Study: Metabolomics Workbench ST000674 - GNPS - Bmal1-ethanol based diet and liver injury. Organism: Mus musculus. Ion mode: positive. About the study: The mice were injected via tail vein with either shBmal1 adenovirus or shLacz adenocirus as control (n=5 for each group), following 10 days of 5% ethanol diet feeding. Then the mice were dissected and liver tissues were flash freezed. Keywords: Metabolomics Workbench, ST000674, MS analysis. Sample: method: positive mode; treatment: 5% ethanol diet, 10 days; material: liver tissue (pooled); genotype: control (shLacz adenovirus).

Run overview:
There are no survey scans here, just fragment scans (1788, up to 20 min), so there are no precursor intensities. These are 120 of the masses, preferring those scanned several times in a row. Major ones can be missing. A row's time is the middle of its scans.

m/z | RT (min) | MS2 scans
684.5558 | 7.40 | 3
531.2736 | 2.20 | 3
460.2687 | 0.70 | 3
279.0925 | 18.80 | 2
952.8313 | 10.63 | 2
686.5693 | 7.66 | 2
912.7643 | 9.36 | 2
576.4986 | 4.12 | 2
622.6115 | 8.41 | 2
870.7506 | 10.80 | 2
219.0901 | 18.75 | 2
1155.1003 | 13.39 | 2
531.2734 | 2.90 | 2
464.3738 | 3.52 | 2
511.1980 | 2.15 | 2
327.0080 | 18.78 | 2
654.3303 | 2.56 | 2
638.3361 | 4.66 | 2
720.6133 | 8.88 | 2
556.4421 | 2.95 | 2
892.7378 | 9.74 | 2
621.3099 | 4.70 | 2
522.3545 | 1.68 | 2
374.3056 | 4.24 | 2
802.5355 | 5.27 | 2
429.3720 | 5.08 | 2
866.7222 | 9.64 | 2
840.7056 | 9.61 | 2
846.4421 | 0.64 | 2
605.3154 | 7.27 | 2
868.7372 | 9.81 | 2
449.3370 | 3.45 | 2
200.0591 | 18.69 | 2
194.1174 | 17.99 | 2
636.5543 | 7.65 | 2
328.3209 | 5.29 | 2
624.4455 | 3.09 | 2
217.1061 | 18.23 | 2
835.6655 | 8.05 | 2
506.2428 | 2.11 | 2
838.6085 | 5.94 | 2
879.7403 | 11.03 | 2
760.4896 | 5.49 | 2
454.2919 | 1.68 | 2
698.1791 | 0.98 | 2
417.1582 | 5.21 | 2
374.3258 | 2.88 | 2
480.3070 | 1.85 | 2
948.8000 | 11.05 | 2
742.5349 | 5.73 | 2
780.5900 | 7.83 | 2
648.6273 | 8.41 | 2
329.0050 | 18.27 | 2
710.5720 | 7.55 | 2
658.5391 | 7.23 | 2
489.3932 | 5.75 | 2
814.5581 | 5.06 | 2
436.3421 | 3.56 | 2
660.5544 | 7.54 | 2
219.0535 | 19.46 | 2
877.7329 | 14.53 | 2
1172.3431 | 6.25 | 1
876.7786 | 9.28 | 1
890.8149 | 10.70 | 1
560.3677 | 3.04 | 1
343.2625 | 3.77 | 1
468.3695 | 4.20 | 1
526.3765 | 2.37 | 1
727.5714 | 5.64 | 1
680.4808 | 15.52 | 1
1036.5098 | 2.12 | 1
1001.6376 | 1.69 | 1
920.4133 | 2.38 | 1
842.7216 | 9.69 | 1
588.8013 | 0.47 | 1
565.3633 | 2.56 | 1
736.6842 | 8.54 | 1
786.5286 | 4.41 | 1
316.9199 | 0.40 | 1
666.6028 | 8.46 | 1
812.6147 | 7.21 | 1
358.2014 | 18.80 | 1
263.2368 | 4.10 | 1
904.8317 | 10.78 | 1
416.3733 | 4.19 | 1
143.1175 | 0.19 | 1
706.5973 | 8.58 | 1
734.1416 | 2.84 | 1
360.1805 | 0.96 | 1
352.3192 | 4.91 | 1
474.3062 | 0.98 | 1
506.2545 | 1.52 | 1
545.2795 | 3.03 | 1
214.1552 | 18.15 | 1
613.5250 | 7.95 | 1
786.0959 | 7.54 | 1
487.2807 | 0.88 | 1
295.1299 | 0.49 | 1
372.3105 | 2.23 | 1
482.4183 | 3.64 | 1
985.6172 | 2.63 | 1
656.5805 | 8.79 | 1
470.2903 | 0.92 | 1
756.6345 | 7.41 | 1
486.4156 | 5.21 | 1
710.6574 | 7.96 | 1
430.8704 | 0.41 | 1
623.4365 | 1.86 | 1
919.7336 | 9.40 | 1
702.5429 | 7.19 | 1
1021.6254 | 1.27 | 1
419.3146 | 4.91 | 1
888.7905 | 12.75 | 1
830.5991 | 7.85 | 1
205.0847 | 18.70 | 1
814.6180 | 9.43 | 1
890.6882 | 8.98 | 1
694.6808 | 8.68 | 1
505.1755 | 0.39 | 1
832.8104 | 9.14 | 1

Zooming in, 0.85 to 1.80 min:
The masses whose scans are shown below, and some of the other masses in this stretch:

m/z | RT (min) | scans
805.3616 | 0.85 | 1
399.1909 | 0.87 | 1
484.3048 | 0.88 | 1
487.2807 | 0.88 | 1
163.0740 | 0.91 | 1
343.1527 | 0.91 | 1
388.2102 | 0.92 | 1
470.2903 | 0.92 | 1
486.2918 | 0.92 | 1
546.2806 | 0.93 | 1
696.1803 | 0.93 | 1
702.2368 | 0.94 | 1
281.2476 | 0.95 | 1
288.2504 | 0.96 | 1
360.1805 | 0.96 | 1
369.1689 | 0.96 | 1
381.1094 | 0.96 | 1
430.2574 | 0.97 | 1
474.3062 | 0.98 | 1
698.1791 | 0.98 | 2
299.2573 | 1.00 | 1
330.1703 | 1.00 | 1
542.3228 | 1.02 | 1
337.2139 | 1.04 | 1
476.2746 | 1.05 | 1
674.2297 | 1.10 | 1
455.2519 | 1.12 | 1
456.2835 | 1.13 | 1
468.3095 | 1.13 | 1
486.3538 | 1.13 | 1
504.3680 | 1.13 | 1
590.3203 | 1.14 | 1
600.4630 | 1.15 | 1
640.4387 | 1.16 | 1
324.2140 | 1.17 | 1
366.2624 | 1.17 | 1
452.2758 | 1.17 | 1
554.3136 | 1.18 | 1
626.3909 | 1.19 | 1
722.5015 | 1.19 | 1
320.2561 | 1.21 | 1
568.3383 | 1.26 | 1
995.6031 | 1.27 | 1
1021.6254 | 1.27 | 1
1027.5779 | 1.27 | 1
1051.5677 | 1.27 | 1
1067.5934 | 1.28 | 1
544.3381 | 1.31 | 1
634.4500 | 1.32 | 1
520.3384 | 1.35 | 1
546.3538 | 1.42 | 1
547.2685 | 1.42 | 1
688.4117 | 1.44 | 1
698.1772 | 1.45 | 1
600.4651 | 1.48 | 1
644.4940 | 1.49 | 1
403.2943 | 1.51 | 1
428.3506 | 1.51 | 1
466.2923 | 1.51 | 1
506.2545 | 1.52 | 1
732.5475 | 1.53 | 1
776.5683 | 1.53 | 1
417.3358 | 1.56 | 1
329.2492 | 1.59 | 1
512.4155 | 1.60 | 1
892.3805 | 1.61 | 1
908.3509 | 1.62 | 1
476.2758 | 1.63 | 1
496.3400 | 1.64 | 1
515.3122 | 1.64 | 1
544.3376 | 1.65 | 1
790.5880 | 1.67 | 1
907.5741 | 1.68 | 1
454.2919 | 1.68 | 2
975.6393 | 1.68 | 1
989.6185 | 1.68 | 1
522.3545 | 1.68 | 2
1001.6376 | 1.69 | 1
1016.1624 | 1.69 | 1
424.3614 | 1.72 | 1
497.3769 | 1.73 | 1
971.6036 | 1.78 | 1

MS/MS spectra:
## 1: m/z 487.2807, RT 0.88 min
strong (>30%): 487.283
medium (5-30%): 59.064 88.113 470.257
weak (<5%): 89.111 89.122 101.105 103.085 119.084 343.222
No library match. Formula: undetermined. Precursor loses NH3 to 470.257. By mass alone: 88.113 C5H14N+.

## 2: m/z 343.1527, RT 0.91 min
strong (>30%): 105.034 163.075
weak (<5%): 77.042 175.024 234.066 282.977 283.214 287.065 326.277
Tentatively Di(propylene glycol) dibenzoate, CC(COCC(C)OC(=O)c1ccccc1)OC(=O)c1ccccc1 (C20H22O5, [M+H]+).
Peak assignments:
105.034: C7H5O+
163.075: C10H11O2+
Candidates for C20H22O5 [M+H]+, with the chance of each:
Di(propylene glycol) dibenzoate, CC(COCC(C)OC(=O)c1ccccc1)OC(=O)c1ccccc1 (0.69)
2-(2-benzoyloxypropoxy)propyl benzoate, CC(COC(=O)c1ccccc1)OCC(C)OC(=O)c1ccccc1 (0.09)
3-(3-benzoyloxypropoxy)propyl benzoate, O=C(OCCCOCCCOC(=O)c1ccccc1)c1ccccc1 (0.08)
2-(1-benzoyloxypropan-2-yloxy)propyl benzoate, CC(COC(=O)c1ccccc1)OC(C)COC(=O)c1ccccc1 (0.08)
other (0.06)

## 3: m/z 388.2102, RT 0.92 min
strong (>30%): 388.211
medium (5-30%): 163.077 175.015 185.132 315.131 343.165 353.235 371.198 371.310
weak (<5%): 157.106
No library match. Formula: undetermined. Precursor loses C8H13NO5 to 185.132.

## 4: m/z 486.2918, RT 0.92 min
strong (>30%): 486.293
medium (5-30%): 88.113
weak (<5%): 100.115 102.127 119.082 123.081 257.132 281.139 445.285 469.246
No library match. Formula: undetermined. By mass alone: 123.081 C8H11O+, 102.127 C6H16N+.

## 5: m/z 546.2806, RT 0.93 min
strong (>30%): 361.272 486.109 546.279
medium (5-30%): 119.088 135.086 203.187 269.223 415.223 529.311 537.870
Ion formula probably C26H45NO9P+.
Peak assignments:
361.272: C23H37O3+
415.223: C21H36O6P+
546.279: precursor

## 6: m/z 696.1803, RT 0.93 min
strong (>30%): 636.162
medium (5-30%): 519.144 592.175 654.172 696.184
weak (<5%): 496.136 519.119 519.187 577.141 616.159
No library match. Formula: undetermined. Precursor loses C2H2O to 654.172, C2H4O2 to 636.162.

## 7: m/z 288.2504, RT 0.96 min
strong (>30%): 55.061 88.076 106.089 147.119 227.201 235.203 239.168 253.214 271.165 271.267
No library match. Formula: undetermined. Precursor loses H2O + NH3 to 253.214. By mass alone: 88.076 C4H10NO+.

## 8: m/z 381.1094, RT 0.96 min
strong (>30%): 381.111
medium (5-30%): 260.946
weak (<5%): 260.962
Appears at about the same time as scan 2, and the two masses fit one molecule, C20H22O5, as [M+H]+ there and [M+K]+ here. The ion is then C20H22KO5+.

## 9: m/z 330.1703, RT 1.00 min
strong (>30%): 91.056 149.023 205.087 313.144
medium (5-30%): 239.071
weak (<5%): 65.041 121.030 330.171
[M+NH4]+ of C19H20O4: Benzyl butyl phthalate, CCCCOC(=O)c1ccccc1C(=O)OCc1ccccc1, or an isomer much like it.
Peak assignments:
149.023: C8H5O3+
205.087: C12H13O3+
313.144: C19H21O4+
330.171: precursor

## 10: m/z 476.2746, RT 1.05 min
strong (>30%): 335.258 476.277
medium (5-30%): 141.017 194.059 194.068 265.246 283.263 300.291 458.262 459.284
Lipid: LPE 18:3 (C23H42NO7P, [M+H]+). Double-bond position and branching are not determined.
Peak assignments:
283.263: C18H35O2+
300.291: C18H38NO2+
335.258: C21H35O3+
476.277: precursor

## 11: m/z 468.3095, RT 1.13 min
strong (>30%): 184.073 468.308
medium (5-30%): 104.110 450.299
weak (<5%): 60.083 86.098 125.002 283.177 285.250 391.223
LPC 14:0, C22H46NO7P, [M+H]+ (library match).
Peak assignments:
184.073: C5H15NO4P+
391.223: C19H36O6P+
450.299: C22H45NO6P+
468.308: precursor

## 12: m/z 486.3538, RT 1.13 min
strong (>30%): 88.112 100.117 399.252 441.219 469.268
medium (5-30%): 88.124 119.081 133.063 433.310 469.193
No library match. Formula: undetermined. By mass alone: 119.081 C4H11N2O2+, 88.112 C5H14N+.

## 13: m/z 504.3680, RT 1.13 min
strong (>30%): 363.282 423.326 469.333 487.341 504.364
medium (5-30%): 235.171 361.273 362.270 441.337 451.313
Composition C30H50NO5+; not identified further.
Peak assignments:
235.171: C15H23O2+
361.273: C23H37O3+
362.270: C22H36NO3+
423.326: C29H43O2+
441.337: C29H45O3+
469.333: C30H45O4+
487.341: C30H47O5+
504.364: precursor

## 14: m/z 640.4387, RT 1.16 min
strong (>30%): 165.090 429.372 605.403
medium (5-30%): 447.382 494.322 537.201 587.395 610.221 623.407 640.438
Ion C35H62NO9+, likely [M+NH4]+ of C35H58O9; structure open. Class: Prenol lipids.
Peak assignments:
165.090: C10H13O2+
429.372: C29H49O2+
447.382: C29H51O3+
587.395: C35H55O7+
605.403: C35H57O8+
640.438: precursor

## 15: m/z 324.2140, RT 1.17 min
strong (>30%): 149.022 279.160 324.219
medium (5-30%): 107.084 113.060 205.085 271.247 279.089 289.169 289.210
Ion formula probably C18H30NO4+. A better scan would help confirm this.

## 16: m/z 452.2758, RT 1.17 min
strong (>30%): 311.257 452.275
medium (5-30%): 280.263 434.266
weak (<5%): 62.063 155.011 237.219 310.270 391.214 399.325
Fragments are those of a lysophosphatidylethanolamine. Mass fits LPE 16:1, C21H42NO7P, as [M+H]+. The chain is known only by its carbons and double bonds.
Peak assignments:
280.263: C18H34NO+
311.257: C19H35O3+
434.266: C21H41NO6P+
452.275: precursor

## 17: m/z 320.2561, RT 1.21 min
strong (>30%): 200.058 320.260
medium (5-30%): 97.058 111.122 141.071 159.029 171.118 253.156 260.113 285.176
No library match. Formula: undetermined.

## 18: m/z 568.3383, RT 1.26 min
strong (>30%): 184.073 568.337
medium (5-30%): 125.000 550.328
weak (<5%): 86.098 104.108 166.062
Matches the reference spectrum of LPC 22:6: C30H50NO7P, ion [M+H]+.
Peak assignments:
104.108: C5H14NO+
125.000: C2H6O4P+
166.062: C5H13NO3P+
184.073: C5H15NO4P+
550.328: C30H49NO6P+
568.337: precursor

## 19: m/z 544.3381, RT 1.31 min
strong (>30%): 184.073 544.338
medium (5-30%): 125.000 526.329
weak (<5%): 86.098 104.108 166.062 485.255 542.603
Level 3: LPC 20:4 | C28H50NO7P | [M+H]+.
Peak assignments:
125.000: C2H6O4P+
184.073: C5H15NO4P+
526.329: C28H49NO6P+
544.338: precursor

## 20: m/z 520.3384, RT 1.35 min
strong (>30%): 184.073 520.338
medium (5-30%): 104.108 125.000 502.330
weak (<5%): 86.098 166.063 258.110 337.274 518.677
Lipid: LPC 18:2 (C26H50NO7P, [M+H]+). Double-bond position and branching are not determined.
Peak assignments:
104.108: C5H14NO+
125.000: C2H6O4P+
184.073: C5H15NO4P+
502.330: C26H49NO6P+
520.338: precursor

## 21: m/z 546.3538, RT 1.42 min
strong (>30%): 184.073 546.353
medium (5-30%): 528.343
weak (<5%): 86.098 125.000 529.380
Ion C28H53NO7P+, likely [M+H]+ of C28H52NO7P; structure open.
Peak assignments:
125.000: C2H6O4P+
184.073: C5H15NO4P+
528.343: C28H51NO6P+
546.353: precursor

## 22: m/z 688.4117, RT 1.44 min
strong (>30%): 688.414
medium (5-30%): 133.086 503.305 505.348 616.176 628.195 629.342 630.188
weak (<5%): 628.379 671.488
Ion formula probably C33H64NNaO10P+.

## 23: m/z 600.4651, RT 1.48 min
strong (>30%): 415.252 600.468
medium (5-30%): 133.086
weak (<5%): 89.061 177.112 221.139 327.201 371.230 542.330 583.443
[M+NH4]+ of C30H62O10: Polidocanol, CCCCCCCCCCCCOCCOCCOCCOCCOCCOCCOCCOCCOCCO, or an isomer much like it.
Peak assignments:
133.086: C6H13O3+
177.112: C8H17O4+
221.139: C10H21O5+
327.201: C14H31O8+
415.252: C18H39O10+
583.443: C30H63O10+
600.468: precursor
Candidates for C30H62O10 [M+NH4]+, with the chance of each:
Polidocanol, CCCCCCCCCCCCOCCOCCOCCOCCOCCOCCOCCOCCOCCO (0.42)
other (0.58)

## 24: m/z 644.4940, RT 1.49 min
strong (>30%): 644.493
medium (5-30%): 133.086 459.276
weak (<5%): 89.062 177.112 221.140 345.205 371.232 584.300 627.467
Ion formula probably C32H70NO11+. This spectrum alone may not be enough to confirm it.

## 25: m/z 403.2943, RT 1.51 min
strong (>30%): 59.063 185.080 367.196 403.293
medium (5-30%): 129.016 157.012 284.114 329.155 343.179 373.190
Composition C24H39N2O3+; not identified further. Another ion of the same compound would help confirm this. Much of the strong signal is not assigned to this ion.

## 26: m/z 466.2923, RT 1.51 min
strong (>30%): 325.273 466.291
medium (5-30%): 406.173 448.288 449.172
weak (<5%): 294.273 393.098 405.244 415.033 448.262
lysophosphatidylethanolamine; LPE 17:1; C22H44NO7P; [M+H]+.
Peak assignments:
325.273: C20H37O3+
466.291: precursor

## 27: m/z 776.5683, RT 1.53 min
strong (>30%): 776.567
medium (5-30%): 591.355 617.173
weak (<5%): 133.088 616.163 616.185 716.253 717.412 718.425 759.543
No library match. Formula: undetermined. Precursor loses NH3 to 759.543.

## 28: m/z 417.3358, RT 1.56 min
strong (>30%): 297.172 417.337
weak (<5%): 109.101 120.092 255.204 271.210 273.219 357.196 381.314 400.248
Ion formula probably C27H45O3+.

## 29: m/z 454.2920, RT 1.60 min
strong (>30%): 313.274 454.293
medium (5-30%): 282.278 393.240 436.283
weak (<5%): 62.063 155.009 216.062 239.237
lysophosphatidylethanolamine; LPE 16:0; C21H44NO7P; [M+H]+.
Peak assignments:
282.278: C18H36NO+
313.274: C19H37O3+
393.240: C19H38O6P+
436.283: C21H43NO6P+
454.293: precursor

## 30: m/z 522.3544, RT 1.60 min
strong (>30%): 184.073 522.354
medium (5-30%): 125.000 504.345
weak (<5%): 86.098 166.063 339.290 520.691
Composition C26H53NO7P+; not identified further.
Peak assignments:
125.000: C2H6O4P+
184.073: C5H15NO4P+
504.345: C26H51NO6P+
522.354: precursor

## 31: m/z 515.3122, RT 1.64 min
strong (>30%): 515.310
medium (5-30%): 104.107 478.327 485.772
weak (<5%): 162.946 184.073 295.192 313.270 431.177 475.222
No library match. Formula: undetermined. By mass alone: 104.107 C5H14NO+. Commonly read as 104.107 (choline), though other structures fit.

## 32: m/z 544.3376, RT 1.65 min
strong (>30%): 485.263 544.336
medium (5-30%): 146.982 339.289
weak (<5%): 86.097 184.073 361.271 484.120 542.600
Ion C26H52NNaO7P+, likely [M+Na]+ of C26H52NO7P; structure open.
Peak assignments:
146.982: C2H5NaO4P+
485.263: C23H43NaO7P+
544.336: precursor

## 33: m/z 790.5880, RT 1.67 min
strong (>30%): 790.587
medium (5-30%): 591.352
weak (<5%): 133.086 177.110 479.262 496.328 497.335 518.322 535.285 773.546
Ion formula probably C39H84NO14+. This spectrum alone may not be enough to confirm it.

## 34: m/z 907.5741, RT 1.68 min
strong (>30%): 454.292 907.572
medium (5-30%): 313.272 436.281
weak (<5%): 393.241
Elutes with scan 29, and together they fit one molecule, C21H44NO7P, as [M+H]+ there and [2M+H]+ here. The ion is then C42H89N2O14P2+.
Peak assignments:
313.272: C19H37O3+
436.281: C21H43NO6P+
454.292: C21H45NO7P+
907.572: precursor

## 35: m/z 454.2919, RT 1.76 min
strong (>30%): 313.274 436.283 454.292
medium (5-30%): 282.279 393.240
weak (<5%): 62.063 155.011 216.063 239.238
LPE 16:0, C21H44NO7P, [M+H]+; lysophosphatidylethanolamine by its class-specific fragments.
Peak assignments:
282.279: C18H36NO+
313.274: C19H37O3+
393.240: C19H38O6P+
436.283: C21H43NO6P+
454.292: precursor

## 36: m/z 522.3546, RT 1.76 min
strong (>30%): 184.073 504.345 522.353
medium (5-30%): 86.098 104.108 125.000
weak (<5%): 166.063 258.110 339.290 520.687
Elutes with scan 32, and together they fit one molecule, C26H52NO7P, as [M+Na]+ there and [M+H]+ here. lysophosphatidylcholine; LPC 18:1; C26H52NO7P; [M+H]+.
Peak assignments:
104.108: C5H14NO+
125.000: C2H6O4P+
184.073: C5H15NO4P+
339.290: C21H39O3+
504.345: C26H51NO6P+
522.353: precursor

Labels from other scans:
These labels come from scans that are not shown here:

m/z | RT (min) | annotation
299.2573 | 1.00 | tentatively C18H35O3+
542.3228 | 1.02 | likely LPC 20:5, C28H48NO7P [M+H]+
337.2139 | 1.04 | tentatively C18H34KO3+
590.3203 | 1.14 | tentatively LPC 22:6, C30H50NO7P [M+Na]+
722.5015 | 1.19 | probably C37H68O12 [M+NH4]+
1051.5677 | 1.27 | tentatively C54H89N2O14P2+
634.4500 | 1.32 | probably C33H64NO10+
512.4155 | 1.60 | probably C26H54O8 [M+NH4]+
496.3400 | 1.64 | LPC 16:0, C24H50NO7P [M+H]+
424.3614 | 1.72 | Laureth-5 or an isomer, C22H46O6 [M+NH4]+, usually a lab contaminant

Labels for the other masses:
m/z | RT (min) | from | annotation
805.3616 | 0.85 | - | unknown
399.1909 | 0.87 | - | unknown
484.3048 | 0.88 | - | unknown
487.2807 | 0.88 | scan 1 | unknown
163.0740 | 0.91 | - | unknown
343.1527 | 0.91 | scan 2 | tentatively Di(propylene glycol) dibenzoate, C20H22O5 [M+H]+, usually a lab contaminant
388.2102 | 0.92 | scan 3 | unknown
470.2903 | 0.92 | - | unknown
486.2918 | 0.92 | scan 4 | unknown
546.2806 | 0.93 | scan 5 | tentatively C26H45NO9P+
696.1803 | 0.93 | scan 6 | unknown
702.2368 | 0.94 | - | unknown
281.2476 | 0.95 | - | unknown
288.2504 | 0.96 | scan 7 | unknown
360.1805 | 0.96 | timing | probably [M+NH4]+ of the molecule that gives 343.1527 (tentatively Di(propylene glycol) dibenzoate), usually a lab contaminant
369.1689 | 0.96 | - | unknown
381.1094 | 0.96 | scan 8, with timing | probably [M+K]+ of the molecule that gives 343.1527 (tentatively Di(propylene glycol) dibenzoate), usually a lab contaminant
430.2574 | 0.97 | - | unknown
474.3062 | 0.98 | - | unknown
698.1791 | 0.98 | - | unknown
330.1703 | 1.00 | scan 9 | Benzyl butyl phthalate or an isomer, C19H20O4 [M+NH4]+, usually a lab contaminant
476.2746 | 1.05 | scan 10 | LPE 18:3, C23H42NO7P [M+H]+
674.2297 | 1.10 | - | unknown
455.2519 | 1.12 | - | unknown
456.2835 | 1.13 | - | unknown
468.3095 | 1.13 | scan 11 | putatively LPC 14:0, C22H46NO7P [M+H]+
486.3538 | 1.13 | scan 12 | unknown
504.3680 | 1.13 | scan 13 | C30H50NO5+
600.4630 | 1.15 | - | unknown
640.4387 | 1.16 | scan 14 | probably C35H58O9 [M+NH4]+
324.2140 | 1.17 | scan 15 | tentatively C18H30NO4+
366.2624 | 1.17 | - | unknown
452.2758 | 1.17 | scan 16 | LPE 16:1, C21H42NO7P [M+H]+
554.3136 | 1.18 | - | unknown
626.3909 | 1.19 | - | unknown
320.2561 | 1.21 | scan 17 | unknown
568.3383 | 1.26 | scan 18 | putatively LPC 22:6, C30H50NO7P [M+H]+
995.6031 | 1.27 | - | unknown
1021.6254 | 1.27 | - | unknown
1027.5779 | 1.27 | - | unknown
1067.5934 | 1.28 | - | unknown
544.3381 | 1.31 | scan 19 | LPC 20:4, C28H50NO7P [M+H]+
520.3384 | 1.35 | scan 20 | LPC 18:2, C26H50NO7P [M+H]+
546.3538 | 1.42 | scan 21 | probably C28H52NO7P [M+H]+
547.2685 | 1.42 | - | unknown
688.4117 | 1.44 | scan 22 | tentatively C33H64NNaO10P+
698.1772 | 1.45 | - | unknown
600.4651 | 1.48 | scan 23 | Polidocanol or an isomer, C30H62O10 [M+NH4]+, usually a lab contaminant
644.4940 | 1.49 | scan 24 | tentatively C32H70NO11+
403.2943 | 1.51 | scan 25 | probably C24H39N2O3+ (the spectrum may be mixed)
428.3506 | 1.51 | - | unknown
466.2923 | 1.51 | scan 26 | LPE 17:1, C22H44NO7P [M+H]+
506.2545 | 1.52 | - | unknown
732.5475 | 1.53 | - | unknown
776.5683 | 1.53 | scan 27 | unknown
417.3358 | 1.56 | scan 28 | tentatively C27H45O3+
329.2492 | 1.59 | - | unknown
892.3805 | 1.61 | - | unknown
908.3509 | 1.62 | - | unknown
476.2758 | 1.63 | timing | probably [M+Na]+ of the molecule that gives 454.2919 (LPE 16:0)
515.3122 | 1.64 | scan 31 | unknown
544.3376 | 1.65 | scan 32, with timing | probably [M+Na]+ of the molecule that gives 522.3545 (LPC 18:1)
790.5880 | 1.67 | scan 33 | tentatively C39H84NO14+
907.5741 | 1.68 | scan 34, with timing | probably [2M+H]+ of the molecule that gives 454.2919 (LPE 16:0)
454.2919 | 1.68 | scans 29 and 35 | LPE 16:0, C21H44NO7P [M+H]+
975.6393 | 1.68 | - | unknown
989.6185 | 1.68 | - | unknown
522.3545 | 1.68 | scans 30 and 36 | LPC 18:1, C26H52NO7P [M+H]+
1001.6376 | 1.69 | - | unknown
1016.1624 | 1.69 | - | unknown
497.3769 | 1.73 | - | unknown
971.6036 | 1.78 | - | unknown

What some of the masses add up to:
- At 0.91 min, 3 masses probably come from one molecule, tentatively Di(propylene glycol) dibenzoate (C20H22O5), usually a lab contaminant: 343.1527 [M+H]+, 360.1805 [M+NH4]+ and 381.1094 [M+K]+.
- At 1.68 min, 3 masses probably come from one molecule, LPE 16:0 (C21H44NO7P): 454.2919 [M+H]+, 476.2758 [M+Na]+ and 907.5741 [2M+H]+.
- At 1.68 min, 2 masses probably come from one molecule, LPC 18:1 (C26H52NO7P): 522.3545 [M+H]+ and 544.3376 [M+Na]+.